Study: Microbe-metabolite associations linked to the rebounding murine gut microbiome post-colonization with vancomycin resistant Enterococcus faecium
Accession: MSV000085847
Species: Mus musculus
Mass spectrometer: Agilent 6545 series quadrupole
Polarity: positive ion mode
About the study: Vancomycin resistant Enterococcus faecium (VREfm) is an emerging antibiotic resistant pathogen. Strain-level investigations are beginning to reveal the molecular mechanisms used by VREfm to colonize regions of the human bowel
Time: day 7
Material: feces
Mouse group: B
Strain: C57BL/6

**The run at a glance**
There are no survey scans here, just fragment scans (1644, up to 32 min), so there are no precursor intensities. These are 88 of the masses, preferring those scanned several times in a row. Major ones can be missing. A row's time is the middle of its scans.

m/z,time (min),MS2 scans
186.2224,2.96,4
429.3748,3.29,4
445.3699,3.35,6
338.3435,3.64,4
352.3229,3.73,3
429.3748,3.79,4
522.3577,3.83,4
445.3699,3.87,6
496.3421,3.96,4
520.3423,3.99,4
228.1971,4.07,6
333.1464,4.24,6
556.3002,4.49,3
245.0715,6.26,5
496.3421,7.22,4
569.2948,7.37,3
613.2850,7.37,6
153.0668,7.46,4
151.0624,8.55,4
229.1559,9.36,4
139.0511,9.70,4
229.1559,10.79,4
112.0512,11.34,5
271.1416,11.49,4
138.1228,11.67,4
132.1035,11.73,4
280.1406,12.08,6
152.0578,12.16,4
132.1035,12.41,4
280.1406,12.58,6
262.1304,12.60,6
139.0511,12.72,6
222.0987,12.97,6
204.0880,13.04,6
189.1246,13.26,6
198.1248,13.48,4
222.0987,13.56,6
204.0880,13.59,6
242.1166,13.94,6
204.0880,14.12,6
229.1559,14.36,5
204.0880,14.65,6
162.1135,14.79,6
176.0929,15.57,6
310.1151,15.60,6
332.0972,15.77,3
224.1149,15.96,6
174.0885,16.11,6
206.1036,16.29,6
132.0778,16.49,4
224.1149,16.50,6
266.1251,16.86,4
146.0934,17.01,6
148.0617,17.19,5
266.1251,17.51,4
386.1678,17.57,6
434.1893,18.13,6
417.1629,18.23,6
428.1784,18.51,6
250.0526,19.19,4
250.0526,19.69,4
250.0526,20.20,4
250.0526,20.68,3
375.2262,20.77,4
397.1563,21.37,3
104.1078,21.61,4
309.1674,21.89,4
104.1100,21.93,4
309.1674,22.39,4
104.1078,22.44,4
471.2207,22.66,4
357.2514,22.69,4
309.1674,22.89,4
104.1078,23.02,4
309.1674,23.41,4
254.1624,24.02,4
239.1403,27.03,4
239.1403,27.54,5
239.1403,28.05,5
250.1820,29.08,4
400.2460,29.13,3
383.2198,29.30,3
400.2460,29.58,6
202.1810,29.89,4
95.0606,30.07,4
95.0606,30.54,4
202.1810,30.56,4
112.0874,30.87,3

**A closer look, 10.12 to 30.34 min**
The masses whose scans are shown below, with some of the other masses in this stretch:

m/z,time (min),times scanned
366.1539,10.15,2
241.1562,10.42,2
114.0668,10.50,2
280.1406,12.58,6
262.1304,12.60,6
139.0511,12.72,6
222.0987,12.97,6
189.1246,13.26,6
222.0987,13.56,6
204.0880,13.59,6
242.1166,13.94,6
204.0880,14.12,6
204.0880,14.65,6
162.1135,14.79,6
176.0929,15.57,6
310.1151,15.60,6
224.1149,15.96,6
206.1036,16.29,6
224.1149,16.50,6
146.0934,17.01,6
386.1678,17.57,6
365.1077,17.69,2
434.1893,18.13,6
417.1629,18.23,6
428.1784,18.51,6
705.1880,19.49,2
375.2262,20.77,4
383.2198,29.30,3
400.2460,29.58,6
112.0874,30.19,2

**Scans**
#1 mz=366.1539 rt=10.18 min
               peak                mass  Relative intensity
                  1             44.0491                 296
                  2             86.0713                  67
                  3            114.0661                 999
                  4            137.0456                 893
Ion formula probably C14H20N7O5+.
Chance of each structure for C14H19N7O5 [M+H]+: CN(CC(=O)OCC1OC(n2cnc3c(=O)[nH]cnc32)CC1O)C(=N)N (in silico) 11%; other 89%
Annotated peaks: 137.0456 C5H5N4O+; 114.0661 C4H8N3O+; 86.0713 C3H8N3+; 44.0491 C2H6N+

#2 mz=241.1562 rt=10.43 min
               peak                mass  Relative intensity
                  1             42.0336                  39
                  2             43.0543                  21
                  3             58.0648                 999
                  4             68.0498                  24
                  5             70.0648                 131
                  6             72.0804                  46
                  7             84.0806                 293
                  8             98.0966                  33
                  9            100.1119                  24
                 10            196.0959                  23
Ion formula C12H21N2O3+; adduct and structure open.
Annotated peaks: 84.0806 C5H10N+; 72.0804 C4H10N+; 70.0648 C4H8N+; 58.0648 C3H8N+

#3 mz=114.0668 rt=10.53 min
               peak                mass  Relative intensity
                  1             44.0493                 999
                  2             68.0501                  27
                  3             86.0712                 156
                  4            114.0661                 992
Likely Creatinine, CN1CC(=O)NC1=N (C4H7N3O, [M+H]+). Likely class: Carboxylic acids and derivatives.
Chance of each structure for C4H7N3O [M+H]+: Creatinine, CN1CC(=O)NC1=N 85%; other 15%
Annotated peaks: 114.0661 C4H8N3O+ (precursor); 86.0712 C3H8N3+; 44.0493 C2H6N+

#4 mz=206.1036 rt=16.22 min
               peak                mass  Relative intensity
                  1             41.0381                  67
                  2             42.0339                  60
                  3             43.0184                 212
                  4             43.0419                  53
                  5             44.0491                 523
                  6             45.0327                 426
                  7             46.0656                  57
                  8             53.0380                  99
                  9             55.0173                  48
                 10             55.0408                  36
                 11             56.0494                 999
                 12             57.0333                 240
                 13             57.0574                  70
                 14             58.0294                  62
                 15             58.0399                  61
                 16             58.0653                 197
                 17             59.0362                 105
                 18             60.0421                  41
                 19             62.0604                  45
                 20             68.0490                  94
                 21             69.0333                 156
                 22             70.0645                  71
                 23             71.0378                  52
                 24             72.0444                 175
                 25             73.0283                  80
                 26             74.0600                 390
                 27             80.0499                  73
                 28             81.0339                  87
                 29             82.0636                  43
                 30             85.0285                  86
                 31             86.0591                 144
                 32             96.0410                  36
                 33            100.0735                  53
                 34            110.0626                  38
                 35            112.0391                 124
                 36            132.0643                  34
Ion formula C8H16NO5+; adduct and structure open.
Chance of each structure for C8H17NO6 [M+H-H2O]+: O=CC(NCCO)C(O)C(O)C(O)CO (in silico) 9%; O=C(CNCCO)C(O)C(O)C(O)CO (in silico) 5%; other 86%
Annotated peaks: 112.0391 C5H6NO2+; 86.0591 C4H8NO+; 85.0285 C4H5O2+; 81.0339 C5H5O+; 80.0499 C5H6N+; 74.0600 C3H8NO+; 73.0283 C3H5O2+; 72.0444 C3H6NO+; 70.0645 C4H8N+; 69.0333 C4H5O+; 68.0490 C4H6N+; 62.0604 C2H8NO+; 58.0653 C3H8N+; 58.0294 C2H4NO+; 57.0333 C3H5O+; 56.0494 C3H6N+; 55.0173 C3H3O+; 53.0380 C4H5+; 46.0656 C2H8N+; 45.0327 C2H5O+; 44.0491 C2H6N+; 43.0184 C2H3O+; 42.0339 C2H4N+; 41.0381 C3H5+

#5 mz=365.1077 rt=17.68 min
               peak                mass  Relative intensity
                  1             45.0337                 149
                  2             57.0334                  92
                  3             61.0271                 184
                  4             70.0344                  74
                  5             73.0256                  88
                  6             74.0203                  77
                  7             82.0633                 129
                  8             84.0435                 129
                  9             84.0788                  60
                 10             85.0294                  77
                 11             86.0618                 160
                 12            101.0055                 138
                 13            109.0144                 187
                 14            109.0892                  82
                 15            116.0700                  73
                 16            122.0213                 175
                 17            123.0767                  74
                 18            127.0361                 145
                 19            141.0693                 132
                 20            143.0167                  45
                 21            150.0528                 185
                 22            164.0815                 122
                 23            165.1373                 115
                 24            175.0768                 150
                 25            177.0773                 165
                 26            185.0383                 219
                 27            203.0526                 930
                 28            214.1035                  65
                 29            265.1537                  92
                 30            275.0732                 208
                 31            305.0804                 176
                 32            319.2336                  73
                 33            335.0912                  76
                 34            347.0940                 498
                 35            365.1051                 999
Ion formula C12H22NaO11+; adduct and structure open.
Annotated peaks: 365.1051 C12H22NaO11+ (precursor); 347.0940 C12H20NaO10+; 275.0732 C9H16NaO8+; 203.0526 C6H12NaO6+; 141.0693 C11H9+; 127.0361 C4H8NaO3+; 57.0334 C3H5O+; 45.0337 C2H5O+

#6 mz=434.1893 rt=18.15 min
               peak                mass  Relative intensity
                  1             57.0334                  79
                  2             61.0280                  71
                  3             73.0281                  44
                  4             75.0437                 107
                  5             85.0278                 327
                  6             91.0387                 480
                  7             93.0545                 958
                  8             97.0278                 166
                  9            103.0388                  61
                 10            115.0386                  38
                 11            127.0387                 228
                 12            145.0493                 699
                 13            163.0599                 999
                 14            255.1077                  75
Ion C15H32NO13+, likely [M+NH4]+ of C15H28O13; structure open. Likely class: Glycerolipids.
Chance of each structure for C15H28O13 [M+NH4]+: OCC(O)COC1OC(COC2OC(CO)C(O)C(O)C2O)C(O)C(O)C1O 9%; OCC1OC(OCC(O)COC2OC(CO)C(O)C(O)C2O)C(O)C(O)C1O 5%; 2-(D-glucopyranosyloxy)-3-hydroxypropyl D-galactopyranoside, OCC(COC1OC(CO)C(O)C(O)C1O)OC1OC(CO)C(O)C(O)C1O 4%; other 82%
Annotated peaks: 255.1077 C9H19O8+; 163.0599 C6H11O5+; 145.0493 C6H9O4+; 127.0387 C6H7O3+; 103.0388 C4H7O3+; 97.0278 C5H5O2+; 93.0545 C3H9O3+; 91.0387 C3H7O3+; 85.0278 C4H5O2+; 75.0437 C3H7O2+; 73.0281 C3H5O2+; 61.0280 C2H5O2+; 57.0334 C3H5O+

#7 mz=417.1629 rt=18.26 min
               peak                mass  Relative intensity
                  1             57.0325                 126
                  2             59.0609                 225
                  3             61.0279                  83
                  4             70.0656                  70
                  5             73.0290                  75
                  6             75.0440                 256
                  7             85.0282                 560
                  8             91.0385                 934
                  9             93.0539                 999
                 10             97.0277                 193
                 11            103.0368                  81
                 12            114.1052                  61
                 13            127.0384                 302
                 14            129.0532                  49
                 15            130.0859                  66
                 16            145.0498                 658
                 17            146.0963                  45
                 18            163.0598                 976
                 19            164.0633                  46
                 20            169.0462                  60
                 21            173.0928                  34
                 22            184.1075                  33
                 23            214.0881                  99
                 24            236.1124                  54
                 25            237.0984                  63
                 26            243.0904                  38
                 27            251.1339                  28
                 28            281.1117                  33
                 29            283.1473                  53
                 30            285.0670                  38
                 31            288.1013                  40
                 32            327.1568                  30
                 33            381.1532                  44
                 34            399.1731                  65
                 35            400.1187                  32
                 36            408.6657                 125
Ion C15H29O13+, likely [M+H]+ of C15H28O13; structure open. Likely class: Glycerolipids.
Annotated peaks: 163.0598 C6H11O5+; 145.0498 C6H9O4+; 127.0384 C6H7O3+; 97.0277 C5H5O2+; 93.0539 C3H9O3+; 91.0385 C3H7O3+; 85.0282 C4H5O2+; 75.0440 C3H7O2+; 73.0290 C3H5O2+; 61.0279 C2H5O2+; 57.0325 C3H5O+

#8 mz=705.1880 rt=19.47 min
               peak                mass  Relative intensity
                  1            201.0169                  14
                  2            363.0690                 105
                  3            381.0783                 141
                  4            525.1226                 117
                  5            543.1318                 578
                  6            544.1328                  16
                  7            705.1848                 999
Ion C27H38NaO20+, likely [M+Na]+ of C27H38O20; structure open.
Annotated peaks: 705.1848 C27H38NaO20+ (precursor); 543.1318 C21H28NaO15+; 381.0783 C15H18NaO10+; 363.0690 C15H16NaO9+

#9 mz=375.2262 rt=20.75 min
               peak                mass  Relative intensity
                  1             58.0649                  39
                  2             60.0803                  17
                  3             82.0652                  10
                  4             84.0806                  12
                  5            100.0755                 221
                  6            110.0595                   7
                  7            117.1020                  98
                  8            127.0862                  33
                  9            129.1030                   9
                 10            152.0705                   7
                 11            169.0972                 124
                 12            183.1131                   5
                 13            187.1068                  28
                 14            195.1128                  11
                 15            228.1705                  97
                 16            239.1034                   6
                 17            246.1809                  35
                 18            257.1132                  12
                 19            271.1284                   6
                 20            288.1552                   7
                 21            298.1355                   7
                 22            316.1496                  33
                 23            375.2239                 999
Ion formula C16H31N4O6+; adduct and structure open. Likely class: Carboxylic acids and derivatives.
Annotated peaks: 375.2239 C16H31N4O6+ (precursor); 316.1496 C13H22N3O6+; 257.1132 C11H17N2O5+; 246.1809 C11H24N3O3+; 228.1705 C11H22N3O2+; 195.1128 C10H15N2O2+; 187.1068 C8H15N2O3+; 169.0972 C8H13N2O2+; 129.1030 C6H13N2O+; 127.0862 C6H11N2O+; 117.1020 C5H13N2O+; 100.0755 C5H10NO+; 84.0806 C5H10N+; 82.0652 C5H8N+; 60.0803 C3H10N+; 58.0649 C3H8N+

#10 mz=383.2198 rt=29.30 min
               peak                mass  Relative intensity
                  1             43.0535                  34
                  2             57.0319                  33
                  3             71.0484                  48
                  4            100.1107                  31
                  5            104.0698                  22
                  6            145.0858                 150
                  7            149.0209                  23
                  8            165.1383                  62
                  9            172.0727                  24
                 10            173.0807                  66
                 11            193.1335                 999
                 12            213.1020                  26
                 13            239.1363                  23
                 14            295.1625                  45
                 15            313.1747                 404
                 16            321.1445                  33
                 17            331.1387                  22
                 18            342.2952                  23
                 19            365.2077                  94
Ion formula probably C19H31N2O6+.
Annotated peaks: 365.2077 C19H29N2O5+; 313.1747 C15H25N2O5+; 193.1335 C11H17N2O+; 173.0807 C8H13O4+; 165.1383 C10H17N2+; 145.0858 C7H13O3+; 71.0484 C4H7O+

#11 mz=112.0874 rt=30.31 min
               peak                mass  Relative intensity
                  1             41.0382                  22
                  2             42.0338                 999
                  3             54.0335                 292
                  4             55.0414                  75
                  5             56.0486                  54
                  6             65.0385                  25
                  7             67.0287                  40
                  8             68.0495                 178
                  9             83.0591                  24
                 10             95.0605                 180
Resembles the [M+H]+ spectrum of 3-methylhistamine (Cn1cncc1CCN, m/z 126.1026); the precursor differs by -CH2. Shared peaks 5, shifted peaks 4. That gives C5H9N3 ([M+H]+). Treat the relationship as a lead only.
Annotated peaks: 95.0605 C5H7N2+; 68.0495 C4H6N+; 67.0287 C3H3N2+; 56.0486 C3H6N+; 54.0335 C3H4N+; 42.0338 C2H4N+; 41.0382 C3H5+

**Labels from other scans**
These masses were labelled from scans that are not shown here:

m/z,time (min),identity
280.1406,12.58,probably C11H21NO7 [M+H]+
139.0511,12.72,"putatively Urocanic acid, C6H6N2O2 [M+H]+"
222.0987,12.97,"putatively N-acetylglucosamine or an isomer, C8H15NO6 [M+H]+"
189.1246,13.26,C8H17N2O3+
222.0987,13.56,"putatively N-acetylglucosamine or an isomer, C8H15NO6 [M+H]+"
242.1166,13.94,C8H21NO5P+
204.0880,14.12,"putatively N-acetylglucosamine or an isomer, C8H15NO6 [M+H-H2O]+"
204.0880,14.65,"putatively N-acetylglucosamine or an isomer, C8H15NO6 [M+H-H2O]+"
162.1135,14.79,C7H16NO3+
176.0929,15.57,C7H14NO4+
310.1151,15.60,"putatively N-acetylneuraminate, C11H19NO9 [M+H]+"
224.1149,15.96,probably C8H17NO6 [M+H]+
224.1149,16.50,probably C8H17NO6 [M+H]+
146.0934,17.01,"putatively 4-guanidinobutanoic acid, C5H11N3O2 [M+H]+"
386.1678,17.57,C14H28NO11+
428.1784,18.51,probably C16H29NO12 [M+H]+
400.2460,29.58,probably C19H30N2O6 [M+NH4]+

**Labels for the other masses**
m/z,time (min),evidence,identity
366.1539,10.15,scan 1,tentatively C14H20N7O5+
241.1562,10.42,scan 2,C12H21N2O3+
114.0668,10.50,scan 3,"likely Creatinine, C4H7N3O [M+H]+"
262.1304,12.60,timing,probably [M+H-H2O]+ of the molecule that gives 280.1406 (C11H21NO7)
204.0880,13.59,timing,probably [M+H-H2O]+ of the molecule that gives 222.0987 (putatively N-acetylglucosamine or an isomer)
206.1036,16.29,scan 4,C8H16NO5+
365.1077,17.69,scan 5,C12H22NaO11+
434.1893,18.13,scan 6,probably C15H28O13 [M+NH4]+
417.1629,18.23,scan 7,probably C15H28O13 [M+H]+
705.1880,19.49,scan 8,probably C27H38O20 [M+Na]+
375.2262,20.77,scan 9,C16H31N4O6+
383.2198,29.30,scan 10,tentatively C19H31N2O6+
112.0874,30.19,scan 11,probably C5H9N3 [M+H]+

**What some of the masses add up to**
- At 12.58 min, 2 masses probably come from one molecule, C11H21NO7: 280.1406 [M+H]+ and 262.1304 [M+H-H2O]+.
- At 13.56 min, 2 masses probably come from one molecule, putatively N-acetylglucosamine or an isomer (C8H15NO6): 222.0987 [M+H]+ and 204.0880 [M+H-H2O]+.